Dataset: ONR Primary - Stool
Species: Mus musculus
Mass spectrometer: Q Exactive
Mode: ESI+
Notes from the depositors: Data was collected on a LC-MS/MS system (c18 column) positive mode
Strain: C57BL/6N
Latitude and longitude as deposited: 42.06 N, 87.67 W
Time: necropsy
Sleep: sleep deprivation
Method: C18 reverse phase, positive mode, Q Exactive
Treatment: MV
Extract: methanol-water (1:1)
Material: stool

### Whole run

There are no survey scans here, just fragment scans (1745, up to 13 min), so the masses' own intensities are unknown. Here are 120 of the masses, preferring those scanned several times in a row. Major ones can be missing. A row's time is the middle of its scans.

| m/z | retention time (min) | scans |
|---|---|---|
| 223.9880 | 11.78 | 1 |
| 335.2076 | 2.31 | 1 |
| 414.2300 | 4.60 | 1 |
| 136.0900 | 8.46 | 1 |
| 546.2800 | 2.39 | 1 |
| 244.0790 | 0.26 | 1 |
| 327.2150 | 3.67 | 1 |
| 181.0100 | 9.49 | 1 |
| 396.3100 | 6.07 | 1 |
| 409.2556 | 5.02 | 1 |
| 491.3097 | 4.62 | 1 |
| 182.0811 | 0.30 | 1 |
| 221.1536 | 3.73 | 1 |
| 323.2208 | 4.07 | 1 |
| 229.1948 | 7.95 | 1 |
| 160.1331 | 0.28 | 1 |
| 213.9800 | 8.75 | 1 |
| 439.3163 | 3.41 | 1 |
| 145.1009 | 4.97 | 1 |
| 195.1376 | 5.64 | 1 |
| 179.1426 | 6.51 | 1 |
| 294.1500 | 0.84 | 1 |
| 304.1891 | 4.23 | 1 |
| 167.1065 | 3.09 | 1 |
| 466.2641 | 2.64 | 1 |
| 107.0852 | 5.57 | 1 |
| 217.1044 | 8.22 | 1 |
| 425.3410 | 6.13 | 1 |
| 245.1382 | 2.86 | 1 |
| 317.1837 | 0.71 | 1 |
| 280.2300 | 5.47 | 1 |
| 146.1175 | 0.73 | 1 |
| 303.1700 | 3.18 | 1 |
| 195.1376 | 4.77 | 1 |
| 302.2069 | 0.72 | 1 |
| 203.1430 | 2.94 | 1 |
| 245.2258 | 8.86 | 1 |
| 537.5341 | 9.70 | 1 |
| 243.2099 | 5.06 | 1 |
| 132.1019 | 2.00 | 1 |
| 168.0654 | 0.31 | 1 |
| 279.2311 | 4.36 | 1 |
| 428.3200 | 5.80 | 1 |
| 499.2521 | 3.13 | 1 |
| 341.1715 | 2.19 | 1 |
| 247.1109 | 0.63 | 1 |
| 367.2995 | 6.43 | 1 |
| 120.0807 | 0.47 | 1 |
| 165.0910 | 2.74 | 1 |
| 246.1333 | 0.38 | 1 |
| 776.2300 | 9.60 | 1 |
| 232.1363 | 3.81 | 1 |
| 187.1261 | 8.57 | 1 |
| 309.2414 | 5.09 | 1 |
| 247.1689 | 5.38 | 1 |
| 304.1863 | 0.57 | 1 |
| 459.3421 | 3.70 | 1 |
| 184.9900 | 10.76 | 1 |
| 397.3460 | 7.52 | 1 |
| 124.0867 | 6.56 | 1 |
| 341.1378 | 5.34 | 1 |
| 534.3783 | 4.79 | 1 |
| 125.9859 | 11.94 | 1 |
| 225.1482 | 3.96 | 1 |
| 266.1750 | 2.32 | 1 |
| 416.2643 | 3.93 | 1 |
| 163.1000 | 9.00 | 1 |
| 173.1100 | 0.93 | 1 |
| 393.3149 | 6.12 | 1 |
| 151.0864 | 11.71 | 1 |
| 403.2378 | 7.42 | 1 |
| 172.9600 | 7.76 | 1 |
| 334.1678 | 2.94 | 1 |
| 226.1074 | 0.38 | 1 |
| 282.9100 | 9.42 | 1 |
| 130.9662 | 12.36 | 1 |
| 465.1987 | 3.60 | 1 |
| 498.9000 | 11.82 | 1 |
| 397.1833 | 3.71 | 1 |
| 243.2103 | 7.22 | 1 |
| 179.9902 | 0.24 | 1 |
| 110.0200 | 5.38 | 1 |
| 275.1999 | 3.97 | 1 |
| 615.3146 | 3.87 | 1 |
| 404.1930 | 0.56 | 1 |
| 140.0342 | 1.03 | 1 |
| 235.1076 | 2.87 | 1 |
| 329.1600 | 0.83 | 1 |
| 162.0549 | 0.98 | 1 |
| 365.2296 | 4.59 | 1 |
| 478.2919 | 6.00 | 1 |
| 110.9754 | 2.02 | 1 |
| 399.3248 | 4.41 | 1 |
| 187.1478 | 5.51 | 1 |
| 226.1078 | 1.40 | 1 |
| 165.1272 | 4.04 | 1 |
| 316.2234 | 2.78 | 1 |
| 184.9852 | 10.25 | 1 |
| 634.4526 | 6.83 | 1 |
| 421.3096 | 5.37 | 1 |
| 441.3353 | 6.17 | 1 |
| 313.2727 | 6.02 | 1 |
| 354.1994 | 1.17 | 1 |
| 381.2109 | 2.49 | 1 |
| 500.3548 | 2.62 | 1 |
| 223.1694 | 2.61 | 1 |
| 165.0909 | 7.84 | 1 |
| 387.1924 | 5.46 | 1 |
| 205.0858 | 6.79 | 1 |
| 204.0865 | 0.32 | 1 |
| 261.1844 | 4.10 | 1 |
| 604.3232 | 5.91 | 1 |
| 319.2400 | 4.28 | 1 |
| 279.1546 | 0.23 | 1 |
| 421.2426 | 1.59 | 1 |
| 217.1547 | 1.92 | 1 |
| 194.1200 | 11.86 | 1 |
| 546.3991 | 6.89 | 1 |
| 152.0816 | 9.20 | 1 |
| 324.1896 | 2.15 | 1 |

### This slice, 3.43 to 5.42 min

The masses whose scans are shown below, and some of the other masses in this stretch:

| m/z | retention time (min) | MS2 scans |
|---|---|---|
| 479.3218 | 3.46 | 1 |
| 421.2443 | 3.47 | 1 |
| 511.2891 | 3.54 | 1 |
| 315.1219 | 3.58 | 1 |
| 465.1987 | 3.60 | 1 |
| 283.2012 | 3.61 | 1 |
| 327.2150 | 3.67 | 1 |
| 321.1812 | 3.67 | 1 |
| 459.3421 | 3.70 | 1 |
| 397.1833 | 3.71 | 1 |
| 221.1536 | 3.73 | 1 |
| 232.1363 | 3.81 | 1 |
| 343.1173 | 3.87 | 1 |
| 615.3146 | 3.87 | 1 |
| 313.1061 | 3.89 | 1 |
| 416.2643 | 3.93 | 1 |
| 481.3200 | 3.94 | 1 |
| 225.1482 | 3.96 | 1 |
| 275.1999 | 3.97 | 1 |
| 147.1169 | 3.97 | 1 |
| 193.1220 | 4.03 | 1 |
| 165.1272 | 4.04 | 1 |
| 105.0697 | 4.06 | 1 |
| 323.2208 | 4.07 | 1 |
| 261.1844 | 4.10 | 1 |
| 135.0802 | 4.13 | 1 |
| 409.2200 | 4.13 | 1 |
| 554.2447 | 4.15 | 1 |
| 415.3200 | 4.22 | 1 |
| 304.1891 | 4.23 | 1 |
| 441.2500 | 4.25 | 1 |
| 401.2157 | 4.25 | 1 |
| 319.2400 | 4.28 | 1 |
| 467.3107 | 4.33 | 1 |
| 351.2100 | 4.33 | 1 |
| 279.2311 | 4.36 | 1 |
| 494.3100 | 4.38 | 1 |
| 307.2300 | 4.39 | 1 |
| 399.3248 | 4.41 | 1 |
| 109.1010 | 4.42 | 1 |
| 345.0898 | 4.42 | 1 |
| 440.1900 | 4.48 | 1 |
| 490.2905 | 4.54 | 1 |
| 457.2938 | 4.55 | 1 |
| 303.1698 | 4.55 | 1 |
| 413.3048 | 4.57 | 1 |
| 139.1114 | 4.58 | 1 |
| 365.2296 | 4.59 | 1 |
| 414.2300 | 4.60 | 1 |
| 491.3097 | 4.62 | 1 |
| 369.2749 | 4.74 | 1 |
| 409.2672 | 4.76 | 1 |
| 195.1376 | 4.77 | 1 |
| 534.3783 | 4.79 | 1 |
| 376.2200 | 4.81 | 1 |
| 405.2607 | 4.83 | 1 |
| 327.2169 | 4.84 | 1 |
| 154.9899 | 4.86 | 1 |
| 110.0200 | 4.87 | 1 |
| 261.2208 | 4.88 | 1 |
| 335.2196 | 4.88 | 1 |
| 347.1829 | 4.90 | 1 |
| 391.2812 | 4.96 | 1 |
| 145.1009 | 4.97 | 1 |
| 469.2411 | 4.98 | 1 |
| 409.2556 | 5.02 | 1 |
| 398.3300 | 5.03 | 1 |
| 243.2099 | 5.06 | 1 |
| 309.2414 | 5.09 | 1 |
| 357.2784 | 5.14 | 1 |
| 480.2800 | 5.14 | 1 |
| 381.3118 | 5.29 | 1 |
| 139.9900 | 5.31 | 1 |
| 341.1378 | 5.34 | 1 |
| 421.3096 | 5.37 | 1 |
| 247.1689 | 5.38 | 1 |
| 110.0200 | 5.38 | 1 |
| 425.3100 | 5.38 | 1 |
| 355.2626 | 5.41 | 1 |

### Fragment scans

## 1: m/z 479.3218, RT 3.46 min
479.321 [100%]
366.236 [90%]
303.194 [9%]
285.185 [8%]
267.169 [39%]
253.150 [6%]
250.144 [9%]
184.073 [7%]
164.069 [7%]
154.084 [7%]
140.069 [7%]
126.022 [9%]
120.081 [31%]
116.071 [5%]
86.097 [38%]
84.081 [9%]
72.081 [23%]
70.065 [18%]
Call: Tentative composition C23H44N4NaO5+. Estimated probability 0.67.
Peak assignments: 70.065: C4H8N+; 72.081: C4H10N+; 84.081: C5H10N+; 86.097: C5H12N+; 116.071: C5H10NO2+; 120.081: C8H10N+; 140.069: C5H11NNaO2+; 154.084: C6H13NNaO2+; 250.144: C14H20NO3+; 253.150: C8H21N4O5+; 267.169: C12H24N2NaO3+; 303.194: C17H28NaO3+; 366.236: C17H33N3NaO4+; 479.321: precursor

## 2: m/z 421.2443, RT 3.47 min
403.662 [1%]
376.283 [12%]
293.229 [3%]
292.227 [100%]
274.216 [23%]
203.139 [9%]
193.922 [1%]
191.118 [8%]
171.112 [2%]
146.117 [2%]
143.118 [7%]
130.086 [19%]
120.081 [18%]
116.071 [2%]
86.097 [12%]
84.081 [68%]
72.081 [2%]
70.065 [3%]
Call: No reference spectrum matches. Formula candidates: C21H33N4O5+, score 0.10. Fragments with one fitting formula: 143.118 C7H15N2O+, 130.086 C6H12NO2+, 120.081 C8H10N+, 86.097 C5H12N+, 84.081 C5H10N+.

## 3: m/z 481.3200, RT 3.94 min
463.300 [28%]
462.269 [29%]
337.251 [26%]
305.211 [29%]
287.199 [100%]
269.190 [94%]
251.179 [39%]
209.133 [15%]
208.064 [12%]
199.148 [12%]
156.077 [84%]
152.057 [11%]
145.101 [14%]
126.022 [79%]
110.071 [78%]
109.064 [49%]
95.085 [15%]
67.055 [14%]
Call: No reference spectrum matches. Formula candidates: C25H45N4O3S+, score 0.09. Fragments with one fitting formula: 145.101 C11H13+, 110.071 C5H8N3+, 95.085 C7H11+, 67.055 C5H7+.

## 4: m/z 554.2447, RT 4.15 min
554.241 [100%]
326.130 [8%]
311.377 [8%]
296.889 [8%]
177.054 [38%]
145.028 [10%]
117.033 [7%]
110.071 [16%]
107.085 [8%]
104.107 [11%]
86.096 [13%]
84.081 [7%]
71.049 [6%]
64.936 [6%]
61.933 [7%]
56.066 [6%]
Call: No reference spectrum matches. No confident formula. Fragments with one fitting formula: 110.071 C5H8N3+, 107.085 C8H11+, 104.107 C5H14NO+, 86.096 C5H12N+, 84.081 C5H10N+, 71.049 C4H7O+.

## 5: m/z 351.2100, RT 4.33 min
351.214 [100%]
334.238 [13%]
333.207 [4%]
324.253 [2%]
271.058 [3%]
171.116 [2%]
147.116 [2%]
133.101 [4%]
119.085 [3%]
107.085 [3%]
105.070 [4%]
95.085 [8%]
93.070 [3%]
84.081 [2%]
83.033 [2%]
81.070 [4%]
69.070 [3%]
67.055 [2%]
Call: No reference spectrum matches. No confident formula. Fragments with one fitting formula: 171.116 C13H15+, 147.116 C11H15+, 133.101 C10H13+, 119.085 C9H11+, 107.085 C8H11+, 105.070 C8H9+, 95.085 C7H11+, 93.070 C7H9+, 84.081 C5H10N+, 81.070 C6H9+, 69.070 C5H9+, 67.055 C5H7+.

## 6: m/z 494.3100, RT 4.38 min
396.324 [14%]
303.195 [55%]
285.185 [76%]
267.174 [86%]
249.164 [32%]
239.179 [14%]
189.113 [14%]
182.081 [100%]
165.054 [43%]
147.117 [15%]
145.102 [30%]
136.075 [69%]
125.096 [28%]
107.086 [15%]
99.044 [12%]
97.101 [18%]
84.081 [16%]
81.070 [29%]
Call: Tentative composition C27H44NO7+. Estimated probability 0.53.
Peak assignments: 81.070: C6H9+; 84.081: C5H10N+; 97.101: C7H13+; 99.044: C5H7O2+; 107.086: C8H11+; 125.096: C8H13O+; 136.075: C8H10NO+; 145.102: C11H13+; 147.117: C11H15+; 165.054: C9H9O3+; 182.081: C9H12NO3+; 189.113: C9H17O4+; 239.179: C18H23+; 249.164: C19H21+; 267.174: C19H23O+; 285.185: C19H25O2+; 303.195: C19H27O3+
Candidates for C27H43NO7 [M+H]+, with the chance of each: CCCCCCCCC1OOC(CCCCCCCC(=O)NC(Cc2ccc(O)cc2)C(=O)O)O1 (in silico), p=12%; not listed, p=88%

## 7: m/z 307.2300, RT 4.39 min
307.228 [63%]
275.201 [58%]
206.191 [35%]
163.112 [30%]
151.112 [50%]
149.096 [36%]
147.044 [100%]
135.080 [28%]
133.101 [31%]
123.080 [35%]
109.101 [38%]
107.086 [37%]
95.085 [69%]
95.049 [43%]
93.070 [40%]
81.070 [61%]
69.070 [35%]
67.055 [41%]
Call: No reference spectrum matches. Formula candidates: C16H35O3S+, score 0.64. If right, neutral C16H34O3S, [M+H]+. If C16H35O3S+: peaks explained: 151.112 C10H15O+, 133.101 C10H13+, 123.080 C8H11O+, 109.101 C8H13+, 107.086 C8H11+, 95.085 C7H11+, 95.049 C6H7O+, 93.070 C7H9+, 81.070 C6H9+, 69.070 C5H9+, 67.055 C5H7+.

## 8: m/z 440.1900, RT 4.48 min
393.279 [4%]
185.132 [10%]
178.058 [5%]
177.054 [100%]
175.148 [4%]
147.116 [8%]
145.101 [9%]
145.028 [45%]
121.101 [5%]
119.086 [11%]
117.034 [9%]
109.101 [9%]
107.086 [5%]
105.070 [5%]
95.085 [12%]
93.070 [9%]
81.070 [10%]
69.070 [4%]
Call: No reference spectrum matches. Formula candidates: C21H30NO9+, score 0.77. If right, neutral C21H26O9, [M+NH4]+. If C21H30NO9+: assigned product ions: 185.132 C14H17+, 177.054 C10H9O3+, 175.148 C13H19+, 147.116 C11H15+, 145.101 C11H13+, 145.028 C9H5O2+, 121.101 C9H13+, 119.086 C9H11+, 117.034 C8H5O+, 109.101 C8H13+, 107.086 C8H11+, 105.070 C8H9+, 95.085 C7H11+, 93.070 C7H9+, 81.070 C6H9+, 69.070 C5H9+.

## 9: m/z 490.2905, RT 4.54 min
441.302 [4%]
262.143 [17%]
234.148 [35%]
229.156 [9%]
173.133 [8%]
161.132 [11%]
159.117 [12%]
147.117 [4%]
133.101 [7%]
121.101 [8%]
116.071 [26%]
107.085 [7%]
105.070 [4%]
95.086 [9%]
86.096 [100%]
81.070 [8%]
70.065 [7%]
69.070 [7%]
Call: Likely formula C26H39N3O6 ([M+H]+, ion C26H40N3O6+). Estimated probability 0.76.
Peak assignments: 69.070: C5H9+; 70.065: C4H8N+; 81.070: C6H9+; 86.096: C5H12N+; 95.086: C7H11+; 107.085: C8H11+; 116.071: C5H10NO2+; 121.101: C9H13+; 133.101: C10H13+; 159.117: C12H15+; 161.132: C12H17+; 173.133: C13H17+; 234.148: C14H20NO2+; 262.143: C15H20NO3+

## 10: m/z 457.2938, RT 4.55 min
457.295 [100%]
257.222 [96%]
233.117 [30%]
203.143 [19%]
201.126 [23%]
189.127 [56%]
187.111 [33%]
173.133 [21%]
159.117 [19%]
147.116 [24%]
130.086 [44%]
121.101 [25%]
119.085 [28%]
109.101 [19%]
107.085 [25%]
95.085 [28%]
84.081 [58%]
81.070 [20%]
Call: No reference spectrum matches. No confident formula. Fragments with one fitting formula: 173.133 C13H17+, 159.117 C12H15+, 147.116 C11H15+, 130.086 C6H12NO2+, 121.101 C9H13+, 119.085 C9H11+, 109.101 C8H13+, 107.085 C8H11+, 95.085 C7H11+, 84.081 C5H10N+, 81.070 C6H9+.

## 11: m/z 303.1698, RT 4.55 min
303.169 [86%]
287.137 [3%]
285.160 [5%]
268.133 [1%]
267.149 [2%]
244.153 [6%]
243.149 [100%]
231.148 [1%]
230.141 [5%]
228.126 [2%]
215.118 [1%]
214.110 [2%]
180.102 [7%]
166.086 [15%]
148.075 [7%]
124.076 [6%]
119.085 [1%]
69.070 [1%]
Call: [M+H]+ of C17H22N2O3; a weak lead is CCC1=C(C)C(=O)NC1=Cc1[nH]c(C)c(CCC(=O)O)c1C or something close to it. Estimated probability 0.52.
Peak assignments: 124.076: C7H10NO+; 148.075: C9H10NO+; 166.086: C9H12NO2+; 180.102: C10H14NO2+; 243.149: C15H19N2O+; 285.160: C17H21N2O2+; 303.169: precursor
Candidates for C17H22N2O3 [M+H]+, with the chance of each: CCC1=C(C)C(=O)NC1=Cc1[nH]c(C)c(CCC(=O)O)c1C, p=29%; CCC1=C(CC)C(=Cc2[nH]cc(CCC(=O)O)c2C)NC1=O, p=5%; CCC1=C(C)C(=O)NC1=Cc1cc(C)c(CCCC(=O)O)[nH]1, p=4%; not listed, p=62%

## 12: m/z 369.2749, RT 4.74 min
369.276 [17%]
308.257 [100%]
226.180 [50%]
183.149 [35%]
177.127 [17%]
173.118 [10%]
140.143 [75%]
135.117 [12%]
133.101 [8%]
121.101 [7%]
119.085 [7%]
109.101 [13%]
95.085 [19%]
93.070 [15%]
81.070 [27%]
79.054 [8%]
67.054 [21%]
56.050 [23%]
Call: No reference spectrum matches. Formula candidates: C20H37N2O4+, score 0.58. If right, neutral C20H36N2O4, [M+H]+. If C20H37N2O4+: peaks explained: 308.257 C19H34NO2+, 226.180 C13H24NO2+, 183.149 C10H19N2O+, 177.127 C12H17O+, 173.118 C9H17O3+, 140.143 C9H18N+, 135.117 C10H15+, 133.101 C10H13+, 121.101 C9H13+, 119.085 C9H11+, 109.101 C8H13+, 95.085 C7H11+, 93.070 C7H9+, 81.070 C6H9+, 79.054 C6H7+, 67.054 C5H7+, 56.050 C3H6N+.

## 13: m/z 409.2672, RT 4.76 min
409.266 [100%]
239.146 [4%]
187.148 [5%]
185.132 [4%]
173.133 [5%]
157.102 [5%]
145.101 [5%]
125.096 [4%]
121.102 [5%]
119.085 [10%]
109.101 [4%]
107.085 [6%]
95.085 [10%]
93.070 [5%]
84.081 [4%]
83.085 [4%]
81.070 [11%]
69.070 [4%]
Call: Tentative composition C20H38N2NaO5+. This ion alone may not settle the call. Estimated probability 0.57.
Peak assignments: 69.070: C5H9+; 81.070: C6H9+; 83.085: C6H11+; 84.081: C5H10N+; 93.070: C7H9+; 95.085: C7H11+; 107.085: C8H11+; 109.101: C8H13+; 119.085: C9H11+; 121.102: C9H13+; 125.096: C8H13O+; 145.101: C11H13+; 157.102: C12H13+; 173.133: C13H17+; 185.132: C14H17+; 187.148: C14H19+; 409.266: precursor

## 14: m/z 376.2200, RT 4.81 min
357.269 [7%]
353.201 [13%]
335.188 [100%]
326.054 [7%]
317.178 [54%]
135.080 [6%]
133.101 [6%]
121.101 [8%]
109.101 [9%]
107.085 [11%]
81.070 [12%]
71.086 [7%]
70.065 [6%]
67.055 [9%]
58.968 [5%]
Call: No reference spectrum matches. No confident formula. Fragments with one fitting formula: 133.101 C10H13+, 121.101 C9H13+, 109.101 C8H13+, 107.085 C8H11+, 81.070 C6H9+, 71.086 C5H11+, 70.065 C4H8N+, 67.055 C5H7+.

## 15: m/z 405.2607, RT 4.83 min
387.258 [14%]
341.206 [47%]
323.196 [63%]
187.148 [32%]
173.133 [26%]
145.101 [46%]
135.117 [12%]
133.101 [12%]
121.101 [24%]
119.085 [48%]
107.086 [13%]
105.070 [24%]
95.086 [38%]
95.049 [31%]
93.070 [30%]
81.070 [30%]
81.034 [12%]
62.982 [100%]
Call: Likely formula C24H36O5 ([M+H]+, ion C24H37O5+). A better scan would help confirm this. Estimated probability 0.72.
Peak assignments: 81.034: C5H5O+; 81.070: C6H9+; 93.070: C7H9+; 95.049: C6H7O+; 95.086: C7H11+; 105.070: C8H9+; 107.086: C8H11+; 119.085: C9H11+; 121.101: C9H13+; 133.101: C10H13+; 135.117: C10H15+; 145.101: C11H13+; 173.133: C13H17+; 187.148: C14H19+

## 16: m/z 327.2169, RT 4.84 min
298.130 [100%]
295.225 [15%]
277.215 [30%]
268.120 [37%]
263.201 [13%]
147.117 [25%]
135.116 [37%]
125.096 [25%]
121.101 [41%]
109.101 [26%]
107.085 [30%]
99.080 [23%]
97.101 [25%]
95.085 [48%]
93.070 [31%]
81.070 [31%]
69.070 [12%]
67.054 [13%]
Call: Tentative composition C18H31O5+. A better scan would help confirm this. Estimated probability 0.71.
Peak assignments: 67.054: C5H7+; 69.070: C5H9+; 81.070: C6H9+; 93.070: C7H9+; 95.085: C7H11+; 97.101: C7H13+; 99.080: C6H11O+; 107.085: C8H11+; 109.101: C8H13+; 121.101: C9H13+; 125.096: C8H13O+; 135.116: C10H15+; 147.117: C11H15+; 263.201: C17H27O2+

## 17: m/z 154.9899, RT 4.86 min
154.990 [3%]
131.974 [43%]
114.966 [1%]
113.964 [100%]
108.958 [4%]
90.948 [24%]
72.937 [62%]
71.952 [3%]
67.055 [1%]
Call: Likely inorganic or metal-containing ion. Estimated probability 0.80.

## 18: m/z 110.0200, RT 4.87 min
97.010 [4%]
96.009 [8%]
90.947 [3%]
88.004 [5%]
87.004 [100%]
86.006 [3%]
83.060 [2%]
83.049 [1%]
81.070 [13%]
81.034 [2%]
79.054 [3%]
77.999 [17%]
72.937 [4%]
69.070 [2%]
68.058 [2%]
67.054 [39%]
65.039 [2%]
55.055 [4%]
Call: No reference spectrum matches. No confident formula.

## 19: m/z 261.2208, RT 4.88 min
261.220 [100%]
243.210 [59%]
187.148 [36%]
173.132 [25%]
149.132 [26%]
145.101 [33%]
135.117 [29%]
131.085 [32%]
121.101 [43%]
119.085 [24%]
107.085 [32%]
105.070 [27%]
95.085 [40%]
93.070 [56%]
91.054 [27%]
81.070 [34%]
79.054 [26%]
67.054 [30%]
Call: Tentatively the lipid FA 18:3 (C18H30O2, [M+H-H2O]+). Estimated probability 0.53.
Peak assignments: 67.054: C5H7+; 79.054: C6H7+; 81.070: C6H9+; 91.054: C7H7+; 93.070: C7H9+; 95.085: C7H11+; 105.070: C8H9+; 107.085: C8H11+; 119.085: C9H11+; 121.101: C9H13+; 131.085: C10H11+; 135.117: C10H15+; 145.101: C11H13+; 149.132: C11H17+; 173.132: C13H17+; 187.148: C14H19+; 243.210: C18H27+; 261.220: precursor

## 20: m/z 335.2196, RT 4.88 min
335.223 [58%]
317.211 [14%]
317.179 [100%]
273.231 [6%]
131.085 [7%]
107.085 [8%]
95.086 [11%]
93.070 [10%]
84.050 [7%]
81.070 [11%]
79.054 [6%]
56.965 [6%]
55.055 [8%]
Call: Tentative composition C20H31O4+. A better scan would help confirm this.

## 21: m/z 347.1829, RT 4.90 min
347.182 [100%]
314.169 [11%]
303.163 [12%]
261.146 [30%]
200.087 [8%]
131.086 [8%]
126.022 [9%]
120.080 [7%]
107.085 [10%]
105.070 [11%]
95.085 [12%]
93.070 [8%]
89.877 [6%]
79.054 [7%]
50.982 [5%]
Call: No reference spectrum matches. No confident formula. Fragments with one fitting formula: 120.080 C8H10N+, 107.085 C8H11+, 105.070 C8H9+, 95.085 C7H11+, 93.070 C7H9+, 79.054 C6H7+.

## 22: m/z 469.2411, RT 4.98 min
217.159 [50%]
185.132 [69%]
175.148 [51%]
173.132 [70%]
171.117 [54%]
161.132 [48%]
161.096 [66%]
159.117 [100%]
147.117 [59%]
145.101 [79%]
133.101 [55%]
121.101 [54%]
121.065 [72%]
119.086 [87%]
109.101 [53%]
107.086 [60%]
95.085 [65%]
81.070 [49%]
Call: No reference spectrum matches. No confident formula. Fragments with one fitting formula: 173.132 C13H17+, 171.117 C13H15+, 161.132 C12H17+, 159.117 C12H15+, 147.117 C11H15+, 145.101 C11H13+, 133.101 C10H13+, 121.101 C9H13+, 121.065 C8H9O+, 119.086 C9H11+, 109.101 C8H13+, 107.086 C8H11+, 95.085 C7H11+, 81.070 C6H9+.

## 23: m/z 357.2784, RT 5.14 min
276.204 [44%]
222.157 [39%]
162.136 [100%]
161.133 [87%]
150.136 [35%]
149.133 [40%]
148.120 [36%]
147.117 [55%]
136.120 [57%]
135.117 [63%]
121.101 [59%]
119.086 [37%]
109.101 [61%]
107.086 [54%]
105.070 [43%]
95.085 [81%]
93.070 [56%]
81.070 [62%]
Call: Tentative composition C24H37O2+. Estimated probability 0.89.
Peak assignments: 81.070: C6H9+; 93.070: C7H9+; 95.085: C7H11+; 105.070: C8H9+; 107.086: C8H11+; 109.101: C8H13+; 119.086: C9H11+; 121.101: C9H13+; 135.117: C10H15+; 147.117: C11H15+; 149.133: C11H17+; 161.133: C12H17+

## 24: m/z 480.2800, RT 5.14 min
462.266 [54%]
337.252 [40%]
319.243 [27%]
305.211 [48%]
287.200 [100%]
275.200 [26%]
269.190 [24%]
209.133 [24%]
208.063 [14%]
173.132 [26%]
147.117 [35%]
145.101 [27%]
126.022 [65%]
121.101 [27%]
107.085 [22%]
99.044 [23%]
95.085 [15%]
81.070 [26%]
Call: [M+H-2H2O]+ of C26H45NO7S; probably Taurocholic acid, CC(CCC(=O)NCCS(=O)(=O)O)C1CCC2C3C(O)CC4CC(O)CCC4(C)C3CC(O)C12C or a near isomer. Estimated probability 0.80.
Peak assignments: 81.070: C6H9+; 95.085: C7H11+; 99.044: C5H7O2+; 107.085: C8H11+; 121.101: C9H13+; 126.022: C2H8NO3S+; 145.101: C11H13+; 147.117: C11H15+; 173.132: C13H17+; 208.063: C7H14NO4S+; 209.133: C16H17+; 269.190: C19H25O+; 275.200: C18H27O2+; 287.200: C19H27O2+; 305.211: C19H29O3+; 319.243: C24H31+; 337.252: C24H33O+; 462.266: C26H40NO4S+
Candidates for C26H45NO7S [M+H-2H2O]+, with the chance of each: Taurocholic acid, CC(CCC(=O)NCCS(=O)(=O)O)C1CCC2C3C(O)CC4CC(O)CCC4(C)C3CC(O)C12C, p=17%; not listed, p=83%

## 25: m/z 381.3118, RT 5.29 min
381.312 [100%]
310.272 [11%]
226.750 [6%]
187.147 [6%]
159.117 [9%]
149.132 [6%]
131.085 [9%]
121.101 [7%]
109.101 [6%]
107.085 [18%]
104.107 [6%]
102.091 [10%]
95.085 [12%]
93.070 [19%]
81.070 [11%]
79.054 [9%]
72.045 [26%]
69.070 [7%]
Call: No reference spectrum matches. Formula candidates: C22H41N2O3+, score 0.12. Fragments with one fitting formula: 159.117 C12H15+, 149.132 C11H17+, 131.085 C10H11+, 121.101 C9H13+, 109.101 C8H13+, 107.085 C8H11+, 104.107 C5H14NO+, 102.091 C5H12NO+, 95.085 C7H11+, 93.070 C7H9+, 81.070 C6H9+, 79.054 C6H7+, 72.045 C3H6NO+, 69.070 C5H9+.

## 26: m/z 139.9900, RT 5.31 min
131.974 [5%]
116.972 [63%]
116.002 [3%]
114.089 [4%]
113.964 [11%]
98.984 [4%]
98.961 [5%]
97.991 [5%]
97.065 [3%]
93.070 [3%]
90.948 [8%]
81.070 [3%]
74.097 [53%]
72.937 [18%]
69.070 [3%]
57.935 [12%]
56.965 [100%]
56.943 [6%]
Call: Likely inorganic or metal-containing ion. Estimated probability 0.80.

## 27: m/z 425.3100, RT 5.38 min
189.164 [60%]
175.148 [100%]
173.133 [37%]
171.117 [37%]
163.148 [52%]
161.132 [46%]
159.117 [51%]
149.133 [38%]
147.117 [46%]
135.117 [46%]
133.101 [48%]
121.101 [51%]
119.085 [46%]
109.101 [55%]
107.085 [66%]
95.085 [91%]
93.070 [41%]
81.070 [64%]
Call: Tentative composition C21H45O8+. The call may need more than this one scan. Estimated probability 0.53.
Peak assignments: 81.070: C6H9+; 93.070: C7H9+; 95.085: C7H11+; 107.085: C8H11+; 109.101: C8H13+; 119.085: C9H11+; 121.101: C9H13+; 133.101: C10H13+; 135.117: C10H15+; 147.117: C11H15+; 149.133: C11H17+; 159.117: C12H15+; 161.132: C12H17+; 163.148: C12H19+; 171.117: C13H15+; 173.133: C13H17+; 175.148: C13H19+; 189.164: C14H21+
Candidates for C21H44O8 [M+H]+, with the chance of each: PPG (7), CC(O)COC(C)COC(C)COC(C)COC(C)COC(C)COC(C)CO, p=18%; not listed, p=82%

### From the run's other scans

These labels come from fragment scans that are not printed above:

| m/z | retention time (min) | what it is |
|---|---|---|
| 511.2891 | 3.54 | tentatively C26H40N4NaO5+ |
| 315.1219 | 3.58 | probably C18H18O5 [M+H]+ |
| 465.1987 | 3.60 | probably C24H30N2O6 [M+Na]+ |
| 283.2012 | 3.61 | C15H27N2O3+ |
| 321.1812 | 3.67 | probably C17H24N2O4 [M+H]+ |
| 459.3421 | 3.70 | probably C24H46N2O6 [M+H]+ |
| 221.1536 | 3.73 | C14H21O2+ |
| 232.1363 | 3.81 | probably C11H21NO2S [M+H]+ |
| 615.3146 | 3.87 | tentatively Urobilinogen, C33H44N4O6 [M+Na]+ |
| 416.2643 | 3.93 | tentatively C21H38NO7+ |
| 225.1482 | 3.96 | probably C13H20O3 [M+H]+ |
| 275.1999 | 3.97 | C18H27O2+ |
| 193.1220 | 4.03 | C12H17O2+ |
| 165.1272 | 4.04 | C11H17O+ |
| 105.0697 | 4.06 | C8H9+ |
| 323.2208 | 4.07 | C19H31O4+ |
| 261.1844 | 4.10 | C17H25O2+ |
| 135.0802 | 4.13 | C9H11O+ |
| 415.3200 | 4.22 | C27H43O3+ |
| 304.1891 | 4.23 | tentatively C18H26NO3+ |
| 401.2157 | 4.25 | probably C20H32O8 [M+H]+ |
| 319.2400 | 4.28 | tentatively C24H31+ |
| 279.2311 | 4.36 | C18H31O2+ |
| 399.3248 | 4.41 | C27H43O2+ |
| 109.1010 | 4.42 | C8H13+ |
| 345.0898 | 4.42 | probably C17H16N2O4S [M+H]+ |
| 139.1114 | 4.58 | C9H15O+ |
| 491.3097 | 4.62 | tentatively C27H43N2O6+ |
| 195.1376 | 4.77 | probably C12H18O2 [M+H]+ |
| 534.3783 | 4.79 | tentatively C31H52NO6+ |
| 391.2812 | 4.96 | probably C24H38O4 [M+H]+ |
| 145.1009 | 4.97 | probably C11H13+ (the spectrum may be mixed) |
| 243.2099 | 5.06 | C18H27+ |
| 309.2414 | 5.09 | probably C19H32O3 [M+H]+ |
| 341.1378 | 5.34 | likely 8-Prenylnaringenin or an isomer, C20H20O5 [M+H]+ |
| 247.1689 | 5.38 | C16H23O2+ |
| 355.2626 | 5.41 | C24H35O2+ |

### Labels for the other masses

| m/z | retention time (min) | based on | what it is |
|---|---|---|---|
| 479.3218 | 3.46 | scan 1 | tentatively C23H44N4NaO5+ |
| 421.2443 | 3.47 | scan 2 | not assigned |
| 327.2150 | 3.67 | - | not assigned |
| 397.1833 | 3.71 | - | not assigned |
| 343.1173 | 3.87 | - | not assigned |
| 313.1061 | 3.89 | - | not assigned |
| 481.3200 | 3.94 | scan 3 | not assigned |
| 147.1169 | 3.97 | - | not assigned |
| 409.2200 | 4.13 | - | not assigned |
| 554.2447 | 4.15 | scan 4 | not assigned |
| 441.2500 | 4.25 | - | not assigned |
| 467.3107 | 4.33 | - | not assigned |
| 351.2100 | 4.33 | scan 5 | not assigned |
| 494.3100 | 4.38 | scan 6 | tentatively C27H44NO7+ |
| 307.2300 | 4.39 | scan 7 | not assigned |
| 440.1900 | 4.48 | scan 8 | not assigned |
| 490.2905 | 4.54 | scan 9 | probably C26H39N3O6 [M+H]+ |
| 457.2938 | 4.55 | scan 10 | not assigned |
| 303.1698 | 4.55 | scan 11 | tentatively CCC1=C(C)C(=O)NC1=Cc1[nH]c(C)c(CCC(=O)O)c1C or an isomer, C17H22N2O3 [M+H]+ |
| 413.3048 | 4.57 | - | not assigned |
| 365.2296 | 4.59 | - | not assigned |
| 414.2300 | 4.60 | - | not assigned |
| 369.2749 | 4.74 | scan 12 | not assigned |
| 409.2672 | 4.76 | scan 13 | tentatively C20H38N2NaO5+ |
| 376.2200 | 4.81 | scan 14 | not assigned |
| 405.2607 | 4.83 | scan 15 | probably C24H36O5 [M+H]+ |
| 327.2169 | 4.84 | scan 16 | tentatively C18H31O5+ |
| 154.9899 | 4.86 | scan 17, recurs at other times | probably an inorganic or metal-containing ion (perhaps background, or a peak's tail) |
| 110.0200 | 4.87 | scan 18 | not assigned |
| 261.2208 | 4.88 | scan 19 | tentatively FA 18:3, C18H30O2 [M+H-H2O]+ |
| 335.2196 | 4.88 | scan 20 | tentatively C20H31O4+ |
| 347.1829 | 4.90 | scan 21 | not assigned |
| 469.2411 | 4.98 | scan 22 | not assigned |
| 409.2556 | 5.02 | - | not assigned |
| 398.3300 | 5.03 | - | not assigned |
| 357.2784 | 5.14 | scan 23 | tentatively C24H37O2+ |
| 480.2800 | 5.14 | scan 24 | likely Taurocholic acid or an isomer, C26H45NO7S [M+H-2H2O]+ |
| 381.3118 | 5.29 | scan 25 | not assigned |
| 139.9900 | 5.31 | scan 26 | probably an inorganic or metal-containing ion |
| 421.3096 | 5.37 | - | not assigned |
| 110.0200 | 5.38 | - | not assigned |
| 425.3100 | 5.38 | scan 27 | tentatively C21H45O8+ |